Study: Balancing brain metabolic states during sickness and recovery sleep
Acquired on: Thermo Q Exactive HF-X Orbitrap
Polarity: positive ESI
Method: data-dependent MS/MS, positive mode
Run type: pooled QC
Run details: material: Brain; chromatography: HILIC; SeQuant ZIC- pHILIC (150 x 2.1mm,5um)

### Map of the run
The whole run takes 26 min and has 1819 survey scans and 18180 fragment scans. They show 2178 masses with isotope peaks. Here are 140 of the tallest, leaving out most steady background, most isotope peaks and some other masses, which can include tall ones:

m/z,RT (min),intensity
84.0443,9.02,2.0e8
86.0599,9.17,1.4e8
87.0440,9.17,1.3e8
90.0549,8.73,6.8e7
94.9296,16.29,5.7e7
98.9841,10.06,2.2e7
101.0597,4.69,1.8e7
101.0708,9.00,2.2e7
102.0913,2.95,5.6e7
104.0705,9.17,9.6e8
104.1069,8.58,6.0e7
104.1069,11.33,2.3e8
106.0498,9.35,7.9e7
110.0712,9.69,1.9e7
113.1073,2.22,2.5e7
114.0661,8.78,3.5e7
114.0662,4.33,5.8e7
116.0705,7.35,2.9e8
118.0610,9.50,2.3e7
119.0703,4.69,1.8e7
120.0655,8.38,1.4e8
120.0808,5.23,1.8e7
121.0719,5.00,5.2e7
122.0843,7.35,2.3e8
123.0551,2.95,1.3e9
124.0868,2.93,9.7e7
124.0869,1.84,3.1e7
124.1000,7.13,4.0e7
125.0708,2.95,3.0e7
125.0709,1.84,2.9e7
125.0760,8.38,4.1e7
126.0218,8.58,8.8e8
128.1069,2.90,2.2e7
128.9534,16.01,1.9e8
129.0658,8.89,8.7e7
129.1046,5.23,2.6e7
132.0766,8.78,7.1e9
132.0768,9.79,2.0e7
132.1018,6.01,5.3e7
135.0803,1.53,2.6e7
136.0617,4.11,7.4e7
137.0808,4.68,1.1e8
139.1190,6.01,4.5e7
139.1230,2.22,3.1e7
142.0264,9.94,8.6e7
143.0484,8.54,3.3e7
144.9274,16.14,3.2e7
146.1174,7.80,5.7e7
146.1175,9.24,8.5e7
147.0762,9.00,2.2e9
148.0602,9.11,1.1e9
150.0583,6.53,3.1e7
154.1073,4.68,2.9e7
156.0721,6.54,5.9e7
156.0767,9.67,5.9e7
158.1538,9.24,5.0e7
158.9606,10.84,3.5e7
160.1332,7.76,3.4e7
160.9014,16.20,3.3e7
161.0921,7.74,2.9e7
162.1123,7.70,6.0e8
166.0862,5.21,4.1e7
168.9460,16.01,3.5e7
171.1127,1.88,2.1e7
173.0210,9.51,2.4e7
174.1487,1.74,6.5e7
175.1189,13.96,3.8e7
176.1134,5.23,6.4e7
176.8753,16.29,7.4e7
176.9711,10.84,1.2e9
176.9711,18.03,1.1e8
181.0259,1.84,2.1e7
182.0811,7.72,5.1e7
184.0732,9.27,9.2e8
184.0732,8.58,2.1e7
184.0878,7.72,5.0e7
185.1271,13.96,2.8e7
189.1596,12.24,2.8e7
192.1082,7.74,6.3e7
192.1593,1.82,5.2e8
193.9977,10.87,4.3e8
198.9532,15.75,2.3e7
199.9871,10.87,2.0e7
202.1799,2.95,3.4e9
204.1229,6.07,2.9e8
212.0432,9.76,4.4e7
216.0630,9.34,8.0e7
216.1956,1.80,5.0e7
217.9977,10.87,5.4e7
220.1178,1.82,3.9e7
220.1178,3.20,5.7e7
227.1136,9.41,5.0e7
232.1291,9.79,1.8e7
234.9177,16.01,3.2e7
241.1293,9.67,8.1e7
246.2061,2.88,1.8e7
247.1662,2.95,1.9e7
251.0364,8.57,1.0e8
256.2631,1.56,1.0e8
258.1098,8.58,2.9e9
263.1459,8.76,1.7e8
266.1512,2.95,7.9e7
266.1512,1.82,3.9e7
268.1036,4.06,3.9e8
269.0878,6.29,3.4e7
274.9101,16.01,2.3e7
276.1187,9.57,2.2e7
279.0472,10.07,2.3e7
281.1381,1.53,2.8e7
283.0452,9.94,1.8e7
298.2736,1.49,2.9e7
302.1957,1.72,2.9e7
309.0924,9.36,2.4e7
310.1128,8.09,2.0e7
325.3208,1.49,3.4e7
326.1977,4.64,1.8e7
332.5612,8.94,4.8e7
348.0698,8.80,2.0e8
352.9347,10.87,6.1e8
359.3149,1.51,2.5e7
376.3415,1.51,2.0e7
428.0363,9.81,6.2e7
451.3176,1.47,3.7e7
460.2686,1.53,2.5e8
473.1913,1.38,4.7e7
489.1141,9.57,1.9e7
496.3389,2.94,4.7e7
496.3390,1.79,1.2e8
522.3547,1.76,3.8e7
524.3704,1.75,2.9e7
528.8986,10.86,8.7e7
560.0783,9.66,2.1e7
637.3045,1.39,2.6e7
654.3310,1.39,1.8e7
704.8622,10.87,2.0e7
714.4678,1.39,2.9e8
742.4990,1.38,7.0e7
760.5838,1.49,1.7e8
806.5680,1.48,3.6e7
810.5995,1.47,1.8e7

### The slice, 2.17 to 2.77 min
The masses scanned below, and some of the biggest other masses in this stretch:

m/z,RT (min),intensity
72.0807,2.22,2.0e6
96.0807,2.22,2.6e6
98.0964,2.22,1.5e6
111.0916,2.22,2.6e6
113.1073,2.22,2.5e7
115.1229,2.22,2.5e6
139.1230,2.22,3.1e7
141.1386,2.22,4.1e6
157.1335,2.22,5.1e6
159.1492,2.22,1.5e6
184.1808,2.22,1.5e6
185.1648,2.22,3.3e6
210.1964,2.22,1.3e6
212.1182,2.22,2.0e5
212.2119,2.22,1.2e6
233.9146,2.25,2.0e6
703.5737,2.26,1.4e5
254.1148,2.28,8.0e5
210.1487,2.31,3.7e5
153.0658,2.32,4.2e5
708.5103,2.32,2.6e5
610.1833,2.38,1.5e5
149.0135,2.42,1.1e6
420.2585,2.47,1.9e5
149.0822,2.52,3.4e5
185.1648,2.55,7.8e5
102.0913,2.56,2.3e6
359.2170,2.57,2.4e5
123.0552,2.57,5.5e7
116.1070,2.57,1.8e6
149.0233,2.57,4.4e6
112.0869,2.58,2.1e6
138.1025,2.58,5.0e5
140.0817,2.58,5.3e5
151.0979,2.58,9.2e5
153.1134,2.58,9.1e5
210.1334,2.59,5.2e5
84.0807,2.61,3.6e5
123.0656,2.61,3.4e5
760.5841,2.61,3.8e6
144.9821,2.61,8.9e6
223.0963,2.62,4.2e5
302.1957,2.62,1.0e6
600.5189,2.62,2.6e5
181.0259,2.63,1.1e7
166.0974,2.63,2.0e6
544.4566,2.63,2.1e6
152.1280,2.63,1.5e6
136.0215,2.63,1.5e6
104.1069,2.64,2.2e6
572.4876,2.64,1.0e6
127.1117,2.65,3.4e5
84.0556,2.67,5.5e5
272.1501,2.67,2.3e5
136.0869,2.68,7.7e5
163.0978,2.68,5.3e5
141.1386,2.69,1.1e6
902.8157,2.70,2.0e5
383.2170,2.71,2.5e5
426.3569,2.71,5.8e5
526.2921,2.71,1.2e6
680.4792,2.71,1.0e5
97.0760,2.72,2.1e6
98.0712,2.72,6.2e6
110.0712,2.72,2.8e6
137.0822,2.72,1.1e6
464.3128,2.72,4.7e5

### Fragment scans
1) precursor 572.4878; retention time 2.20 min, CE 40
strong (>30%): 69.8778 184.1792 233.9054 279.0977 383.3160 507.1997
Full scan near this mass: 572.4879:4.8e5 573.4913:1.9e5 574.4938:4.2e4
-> [M+NH4]+ of TG 30:0, C33H62O6 (rule-based lipid annotation).

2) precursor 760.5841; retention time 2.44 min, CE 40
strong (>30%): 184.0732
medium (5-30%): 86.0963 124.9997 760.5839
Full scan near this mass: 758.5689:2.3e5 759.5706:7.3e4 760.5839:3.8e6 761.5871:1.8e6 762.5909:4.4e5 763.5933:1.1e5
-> Lipid: PC 34:1 (C42H82NO8P, [M+H]+).

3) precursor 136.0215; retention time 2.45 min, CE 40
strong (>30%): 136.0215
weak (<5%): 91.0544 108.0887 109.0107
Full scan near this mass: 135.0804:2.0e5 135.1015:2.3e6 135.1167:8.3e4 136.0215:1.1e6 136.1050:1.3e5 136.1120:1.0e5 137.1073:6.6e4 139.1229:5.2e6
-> Composition C7H6NS+; not identified further. Confidence 0.99.

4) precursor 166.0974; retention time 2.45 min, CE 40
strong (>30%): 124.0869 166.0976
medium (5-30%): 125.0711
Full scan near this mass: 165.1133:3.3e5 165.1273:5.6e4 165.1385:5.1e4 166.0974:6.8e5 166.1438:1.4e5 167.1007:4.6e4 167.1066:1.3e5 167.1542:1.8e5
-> Composition C8H12N3O+; not identified further. Confidence 1.00.

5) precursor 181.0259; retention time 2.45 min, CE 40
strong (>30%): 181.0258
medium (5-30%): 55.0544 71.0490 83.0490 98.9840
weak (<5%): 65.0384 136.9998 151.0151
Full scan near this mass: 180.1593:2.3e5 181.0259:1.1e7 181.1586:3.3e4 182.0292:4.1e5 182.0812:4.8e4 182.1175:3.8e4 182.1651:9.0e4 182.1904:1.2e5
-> Likely formula C5H9O5P ([M+H]+, ion C5H10O5P+). Confidence 0.70.
Candidates for C5H9O5P [M+H]+, with the chance of each: O=P12OCC(CO)(CO1)CO2 16%; O=P1(O)OCC2(COC2)CO1 (in silico) 6%; none of these 78%

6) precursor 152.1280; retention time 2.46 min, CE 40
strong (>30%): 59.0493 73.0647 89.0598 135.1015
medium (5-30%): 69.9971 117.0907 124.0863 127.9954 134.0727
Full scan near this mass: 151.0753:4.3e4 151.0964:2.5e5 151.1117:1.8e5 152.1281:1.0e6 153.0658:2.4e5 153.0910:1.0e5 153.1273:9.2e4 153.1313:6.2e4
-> Likely formula C6H14O3 ([M+NH4]+, ion C6H18NO3+). Confidence 0.95. Likely class: Organooxygen compounds.

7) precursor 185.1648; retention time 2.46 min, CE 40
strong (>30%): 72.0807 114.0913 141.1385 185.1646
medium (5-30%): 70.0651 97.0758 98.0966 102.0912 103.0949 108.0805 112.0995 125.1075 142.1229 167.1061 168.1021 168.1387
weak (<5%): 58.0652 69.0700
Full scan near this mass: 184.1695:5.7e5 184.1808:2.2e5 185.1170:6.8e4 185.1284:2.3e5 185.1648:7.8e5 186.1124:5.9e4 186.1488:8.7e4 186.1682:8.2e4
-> Composition C10H21N2O+; not identified further. Confidence 0.95.

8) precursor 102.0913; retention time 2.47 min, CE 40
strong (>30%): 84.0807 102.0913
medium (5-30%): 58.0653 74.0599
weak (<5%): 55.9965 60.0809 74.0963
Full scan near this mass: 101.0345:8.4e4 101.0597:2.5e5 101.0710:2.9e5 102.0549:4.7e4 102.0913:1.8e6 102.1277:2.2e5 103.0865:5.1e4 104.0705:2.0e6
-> Composition C5H12NO+; not identified further. Confidence 1.00.

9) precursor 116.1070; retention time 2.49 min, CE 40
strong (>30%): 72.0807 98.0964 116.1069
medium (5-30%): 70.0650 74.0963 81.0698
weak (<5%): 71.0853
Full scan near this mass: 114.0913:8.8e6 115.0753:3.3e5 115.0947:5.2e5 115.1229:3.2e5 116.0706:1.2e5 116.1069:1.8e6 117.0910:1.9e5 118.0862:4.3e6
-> Composition C6H14NO+; not identified further. May be an in-source fragment. Confidence 1.00.

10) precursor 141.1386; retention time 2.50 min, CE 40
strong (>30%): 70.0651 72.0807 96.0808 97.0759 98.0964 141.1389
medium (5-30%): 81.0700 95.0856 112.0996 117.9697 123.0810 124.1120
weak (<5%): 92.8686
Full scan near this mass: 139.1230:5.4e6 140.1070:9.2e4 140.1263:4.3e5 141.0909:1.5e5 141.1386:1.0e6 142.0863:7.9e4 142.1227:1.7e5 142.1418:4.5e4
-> Composition C8H17N2+; not identified further. Confidence 1.00.

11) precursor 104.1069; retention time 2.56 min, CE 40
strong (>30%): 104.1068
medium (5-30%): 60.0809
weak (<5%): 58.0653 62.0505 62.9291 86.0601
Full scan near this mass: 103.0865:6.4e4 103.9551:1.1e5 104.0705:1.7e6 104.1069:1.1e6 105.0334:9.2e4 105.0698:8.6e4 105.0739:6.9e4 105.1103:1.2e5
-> Ion formula probably C5H14NO+. Confidence 0.89. Likely class: Organonitrogen compounds. May be an in-source fragment. The spectrum may be mixed.

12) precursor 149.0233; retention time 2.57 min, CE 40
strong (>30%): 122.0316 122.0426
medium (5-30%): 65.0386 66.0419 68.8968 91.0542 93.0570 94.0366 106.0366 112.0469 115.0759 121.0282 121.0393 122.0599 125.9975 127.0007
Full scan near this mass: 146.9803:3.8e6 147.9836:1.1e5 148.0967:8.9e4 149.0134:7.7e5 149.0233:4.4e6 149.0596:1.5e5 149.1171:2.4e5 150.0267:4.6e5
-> Ion formula probably C8H5O3+. May be an in-source fragment. Some main peaks are unassigned, so the spectrum may be mixed.

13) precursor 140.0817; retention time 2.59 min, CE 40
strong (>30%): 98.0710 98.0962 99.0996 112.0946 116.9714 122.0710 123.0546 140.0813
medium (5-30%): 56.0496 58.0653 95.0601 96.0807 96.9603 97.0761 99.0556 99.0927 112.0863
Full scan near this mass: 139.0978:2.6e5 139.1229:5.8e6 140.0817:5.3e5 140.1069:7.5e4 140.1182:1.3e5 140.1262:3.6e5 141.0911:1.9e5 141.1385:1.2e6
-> Likely formula C6H9N3O ([M+H]+, ion C6H10N3O+). The spectrum may be mixed.

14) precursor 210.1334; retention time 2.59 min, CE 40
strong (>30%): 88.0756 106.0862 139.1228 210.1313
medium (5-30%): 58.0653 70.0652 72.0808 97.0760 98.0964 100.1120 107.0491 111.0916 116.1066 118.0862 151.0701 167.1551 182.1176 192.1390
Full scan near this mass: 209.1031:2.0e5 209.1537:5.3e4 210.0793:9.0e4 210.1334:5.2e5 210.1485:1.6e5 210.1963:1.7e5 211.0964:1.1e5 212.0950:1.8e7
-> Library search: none. Formula: undetermined. Low-mass fragments fit 139.1228 C8H15N2+, 118.0862 C5H12NO2+, 116.1066 C6H14NO+, 106.0862 C4H12NO2+, 88.0756 C4H10NO+.

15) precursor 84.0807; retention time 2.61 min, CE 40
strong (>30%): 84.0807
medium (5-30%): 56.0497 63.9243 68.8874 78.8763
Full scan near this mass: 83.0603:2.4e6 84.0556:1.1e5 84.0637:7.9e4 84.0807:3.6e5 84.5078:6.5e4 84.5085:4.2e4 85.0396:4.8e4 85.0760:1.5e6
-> Likely formula C5H9N ([M+H]+, ion C5H10N+).

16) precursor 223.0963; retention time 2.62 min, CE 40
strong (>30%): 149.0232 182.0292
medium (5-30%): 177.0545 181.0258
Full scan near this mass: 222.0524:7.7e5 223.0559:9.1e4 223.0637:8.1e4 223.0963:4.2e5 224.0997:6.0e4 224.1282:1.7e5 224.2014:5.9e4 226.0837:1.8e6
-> [M+H]+ of C12H14O4, probably Diethyl phthalate, CCOC(=O)c1ccccc1C(=O)OCC. Confidence 0.81.
Candidates for C12H14O4 [M+H]+, with the chance of each: Diethyl phthalate, CCOC(=O)c1ccccc1C(=O)OCC 81%; 3,3-diethoxy-2-benzofuran-1-one, CCOC1(OCC)OC(=O)c2ccccc21 6%; none of these 13%

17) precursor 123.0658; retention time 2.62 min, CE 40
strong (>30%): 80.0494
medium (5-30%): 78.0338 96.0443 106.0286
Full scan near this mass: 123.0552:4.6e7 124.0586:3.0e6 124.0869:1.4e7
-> Ion formula probably C5H7N4+. The spectrum may be mixed.

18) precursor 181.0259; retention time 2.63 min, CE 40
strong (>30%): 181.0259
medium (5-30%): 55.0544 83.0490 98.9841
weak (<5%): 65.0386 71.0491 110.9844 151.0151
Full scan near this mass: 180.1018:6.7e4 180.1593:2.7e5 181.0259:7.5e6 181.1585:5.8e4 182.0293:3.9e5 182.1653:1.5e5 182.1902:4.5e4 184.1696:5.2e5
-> Likely formula C5H9O5P ([M+H]+, ion C5H10O5P+). Confidence 0.70.
Candidates for C5H9O5P [M+H]+, with the chance of each: O=P12OCC(CO)(CO1)CO2 16%; O=P1(O)OCC2(COC2)CO1 (in silico) 6%; none of these 78%

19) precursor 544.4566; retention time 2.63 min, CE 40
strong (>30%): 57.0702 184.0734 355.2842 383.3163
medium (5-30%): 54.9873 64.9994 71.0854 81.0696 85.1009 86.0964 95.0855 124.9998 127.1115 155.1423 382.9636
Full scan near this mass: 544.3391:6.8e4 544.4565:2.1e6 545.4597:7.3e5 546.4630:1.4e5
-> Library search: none. Formula: undetermined. Low-mass fragments fit 95.0855 C7H11+, 86.0964 C5H12N+, 81.0696 C6H9+, 71.0854 C5H11+, 57.0702 C4H9+.

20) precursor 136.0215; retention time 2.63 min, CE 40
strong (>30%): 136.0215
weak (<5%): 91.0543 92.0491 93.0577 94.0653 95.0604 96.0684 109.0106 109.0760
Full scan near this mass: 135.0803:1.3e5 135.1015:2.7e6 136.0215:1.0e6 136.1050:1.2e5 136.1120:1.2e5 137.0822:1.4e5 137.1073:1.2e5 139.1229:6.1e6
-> [M+H]+ of C7H5NS; a weak lead is Benzothiazole, c1ccc2scnc2c1 or something close to it.

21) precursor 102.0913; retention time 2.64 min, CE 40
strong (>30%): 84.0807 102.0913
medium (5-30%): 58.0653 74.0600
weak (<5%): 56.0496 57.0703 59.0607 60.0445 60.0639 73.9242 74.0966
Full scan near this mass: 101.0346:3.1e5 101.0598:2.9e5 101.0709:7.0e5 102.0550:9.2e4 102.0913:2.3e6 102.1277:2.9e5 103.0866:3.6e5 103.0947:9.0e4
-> Composition C5H12NO+; not identified further. A better scan would help confirm this. Confidence 0.98.

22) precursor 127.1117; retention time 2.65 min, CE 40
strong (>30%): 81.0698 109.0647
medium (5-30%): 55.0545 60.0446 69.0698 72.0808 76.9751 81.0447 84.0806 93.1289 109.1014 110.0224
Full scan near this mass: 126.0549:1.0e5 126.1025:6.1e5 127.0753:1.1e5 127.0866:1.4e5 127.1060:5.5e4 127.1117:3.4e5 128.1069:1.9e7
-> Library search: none. Formula: undetermined. Precursor loses C2H6O to 81.0698. Low-mass fragments fit 109.1014 C8H13+, 84.0806 C5H10N+, 81.0698 C6H9+, 72.0808 C4H10N+, 69.0698 C5H9+. Often a marker: 84.0806 (lysine or pipecolate immonium); isomers are possible. The spectrum may be mixed.

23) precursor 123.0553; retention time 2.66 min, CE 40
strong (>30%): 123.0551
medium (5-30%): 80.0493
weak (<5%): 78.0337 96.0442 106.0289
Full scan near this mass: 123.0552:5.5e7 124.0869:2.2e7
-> [M+H]+ of C6H6N2O, probably Nicotinamide, NC(=O)c1cccnc1. Confidence 0.71. Likely class: Pyridines and derivatives.
Candidates for C6H6N2O [M+H]+, with the chance of each: Nicotinamide, NC(=O)c1cccnc1 71%; none of these 29%

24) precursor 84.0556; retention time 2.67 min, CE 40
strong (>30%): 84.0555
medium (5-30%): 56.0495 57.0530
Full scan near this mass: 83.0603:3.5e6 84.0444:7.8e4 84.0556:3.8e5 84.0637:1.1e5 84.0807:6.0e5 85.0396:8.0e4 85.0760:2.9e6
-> Composition C3H6N3+; not identified further. A better scan would help confirm this. The spectrum may be mixed.

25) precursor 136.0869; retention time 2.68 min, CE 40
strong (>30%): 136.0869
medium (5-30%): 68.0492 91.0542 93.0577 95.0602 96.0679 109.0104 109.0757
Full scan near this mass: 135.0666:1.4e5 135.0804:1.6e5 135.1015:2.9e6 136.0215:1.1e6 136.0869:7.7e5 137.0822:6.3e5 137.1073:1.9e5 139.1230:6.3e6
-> Composition C7H10N3+; not identified further. Confidence 1.00. The spectrum may be mixed.

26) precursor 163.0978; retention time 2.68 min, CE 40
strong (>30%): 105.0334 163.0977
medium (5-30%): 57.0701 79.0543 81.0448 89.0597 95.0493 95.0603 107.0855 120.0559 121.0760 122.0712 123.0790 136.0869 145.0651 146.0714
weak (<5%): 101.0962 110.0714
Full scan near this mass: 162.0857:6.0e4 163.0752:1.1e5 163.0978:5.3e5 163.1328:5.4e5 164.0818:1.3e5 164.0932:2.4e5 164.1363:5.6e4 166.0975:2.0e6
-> Composition C8H11N4+; not identified further. A better scan would help confirm this. The spectrum may be mixed.

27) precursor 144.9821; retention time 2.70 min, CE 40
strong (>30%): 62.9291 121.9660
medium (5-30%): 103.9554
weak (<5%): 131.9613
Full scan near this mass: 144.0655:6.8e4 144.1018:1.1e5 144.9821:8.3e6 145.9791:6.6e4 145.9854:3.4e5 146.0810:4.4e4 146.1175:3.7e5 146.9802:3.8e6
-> Likely inorganic or metal-containing ion. Confidence 0.80.

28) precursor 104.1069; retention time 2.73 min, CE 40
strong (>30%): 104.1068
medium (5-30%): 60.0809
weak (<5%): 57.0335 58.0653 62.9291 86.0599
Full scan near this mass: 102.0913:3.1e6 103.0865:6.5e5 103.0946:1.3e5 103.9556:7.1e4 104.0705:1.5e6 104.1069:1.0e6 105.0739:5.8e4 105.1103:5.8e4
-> Ion formula probably C5H14NO+. May be an in-source fragment. Confidence 0.89. The spectrum may be mixed.

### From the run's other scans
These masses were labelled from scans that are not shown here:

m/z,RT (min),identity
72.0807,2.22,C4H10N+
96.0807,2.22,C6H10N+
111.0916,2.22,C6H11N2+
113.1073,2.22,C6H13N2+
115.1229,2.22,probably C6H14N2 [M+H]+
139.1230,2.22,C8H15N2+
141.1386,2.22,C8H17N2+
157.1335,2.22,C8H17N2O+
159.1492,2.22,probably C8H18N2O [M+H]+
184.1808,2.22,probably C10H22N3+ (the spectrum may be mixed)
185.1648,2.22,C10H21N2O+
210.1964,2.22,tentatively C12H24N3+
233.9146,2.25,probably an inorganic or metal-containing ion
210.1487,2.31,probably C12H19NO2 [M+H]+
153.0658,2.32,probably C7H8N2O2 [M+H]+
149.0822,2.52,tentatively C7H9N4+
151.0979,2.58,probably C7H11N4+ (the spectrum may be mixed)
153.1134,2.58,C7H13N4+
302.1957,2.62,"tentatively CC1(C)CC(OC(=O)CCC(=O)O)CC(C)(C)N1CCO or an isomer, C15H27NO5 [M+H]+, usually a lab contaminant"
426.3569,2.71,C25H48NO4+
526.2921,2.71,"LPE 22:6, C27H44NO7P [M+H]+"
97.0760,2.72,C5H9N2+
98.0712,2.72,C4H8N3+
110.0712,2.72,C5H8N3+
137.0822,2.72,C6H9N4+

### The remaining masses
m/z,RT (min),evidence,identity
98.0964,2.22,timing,probably [M+H-NH3]+ of the molecule that gives 115.1229 (C6H14N2)
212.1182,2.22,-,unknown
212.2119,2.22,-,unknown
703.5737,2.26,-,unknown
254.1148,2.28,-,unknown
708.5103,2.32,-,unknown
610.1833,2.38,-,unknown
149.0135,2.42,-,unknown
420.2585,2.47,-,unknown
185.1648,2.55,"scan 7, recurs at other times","C10H21N2O+ (perhaps background, or a peak's tail)"
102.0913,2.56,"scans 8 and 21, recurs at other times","C5H12NO+ (perhaps background, or a peak's tail)"
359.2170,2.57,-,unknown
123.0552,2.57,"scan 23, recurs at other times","likely Nicotinamide, C6H6N2O [M+H]+ (perhaps background, or a peak's tail)"
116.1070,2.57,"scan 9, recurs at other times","C6H14NO+ (perhaps background, or a peak's tail)"
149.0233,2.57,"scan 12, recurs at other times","tentatively C8H5O3+ (the spectrum may be mixed) (perhaps background, or a peak's tail)"
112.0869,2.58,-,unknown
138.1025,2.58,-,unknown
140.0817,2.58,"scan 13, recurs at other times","probably C6H9N3O [M+H]+ (the spectrum may be mixed) (perhaps background, or a peak's tail)"
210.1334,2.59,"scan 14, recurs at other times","unknown (perhaps background, or a peak's tail)"
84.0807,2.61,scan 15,probably C5H9N [M+H]+
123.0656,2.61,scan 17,tentatively C5H7N4+ (the spectrum may be mixed)
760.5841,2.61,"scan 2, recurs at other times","PC 34:1, C42H82NO8P [M+H]+ (perhaps background, or a peak's tail)"
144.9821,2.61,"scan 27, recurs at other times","probably an inorganic or metal-containing ion (perhaps background, or a peak's tail)"
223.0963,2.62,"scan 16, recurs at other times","likely Diethyl phthalate, C12H14O4 [M+H]+, usually a lab contaminant (perhaps background, or a peak's tail)"
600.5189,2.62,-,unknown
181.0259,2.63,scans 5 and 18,probably C5H9O5P [M+H]+
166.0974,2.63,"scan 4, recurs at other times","C8H12N3O+ (perhaps background, or a peak's tail)"
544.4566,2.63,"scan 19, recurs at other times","unknown (perhaps background, or a peak's tail)"
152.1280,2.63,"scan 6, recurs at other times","probably C6H14O3 [M+NH4]+ (perhaps background, or a peak's tail)"
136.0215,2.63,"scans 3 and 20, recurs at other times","tentatively Benzothiazole or an isomer, C7H5NS [M+H]+, usually a lab contaminant (perhaps background, or a peak's tail)"
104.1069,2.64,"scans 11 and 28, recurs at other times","tentatively C5H14NO+ (the spectrum may be mixed) (perhaps background, or a peak's tail)"
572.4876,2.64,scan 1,"TG 30:0, C33H62O6 [M+NH4]+"
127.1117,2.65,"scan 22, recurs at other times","unknown (perhaps background, or a peak's tail)"
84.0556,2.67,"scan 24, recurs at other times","probably C3H6N3+ (the spectrum may be mixed) (perhaps background, or a peak's tail)"
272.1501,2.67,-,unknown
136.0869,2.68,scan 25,C7H10N3+ (the spectrum may be mixed)
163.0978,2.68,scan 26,probably C8H11N4+ (the spectrum may be mixed)
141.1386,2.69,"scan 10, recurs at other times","C8H17N2+ (perhaps background, or a peak's tail)"
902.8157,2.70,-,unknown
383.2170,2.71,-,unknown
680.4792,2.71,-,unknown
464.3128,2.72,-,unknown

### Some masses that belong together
- At 2.22 min, 2 masses probably come from one molecule, C6H14N2: 115.1229 [M+H]+ and 98.0964 [M+H-NH3]+.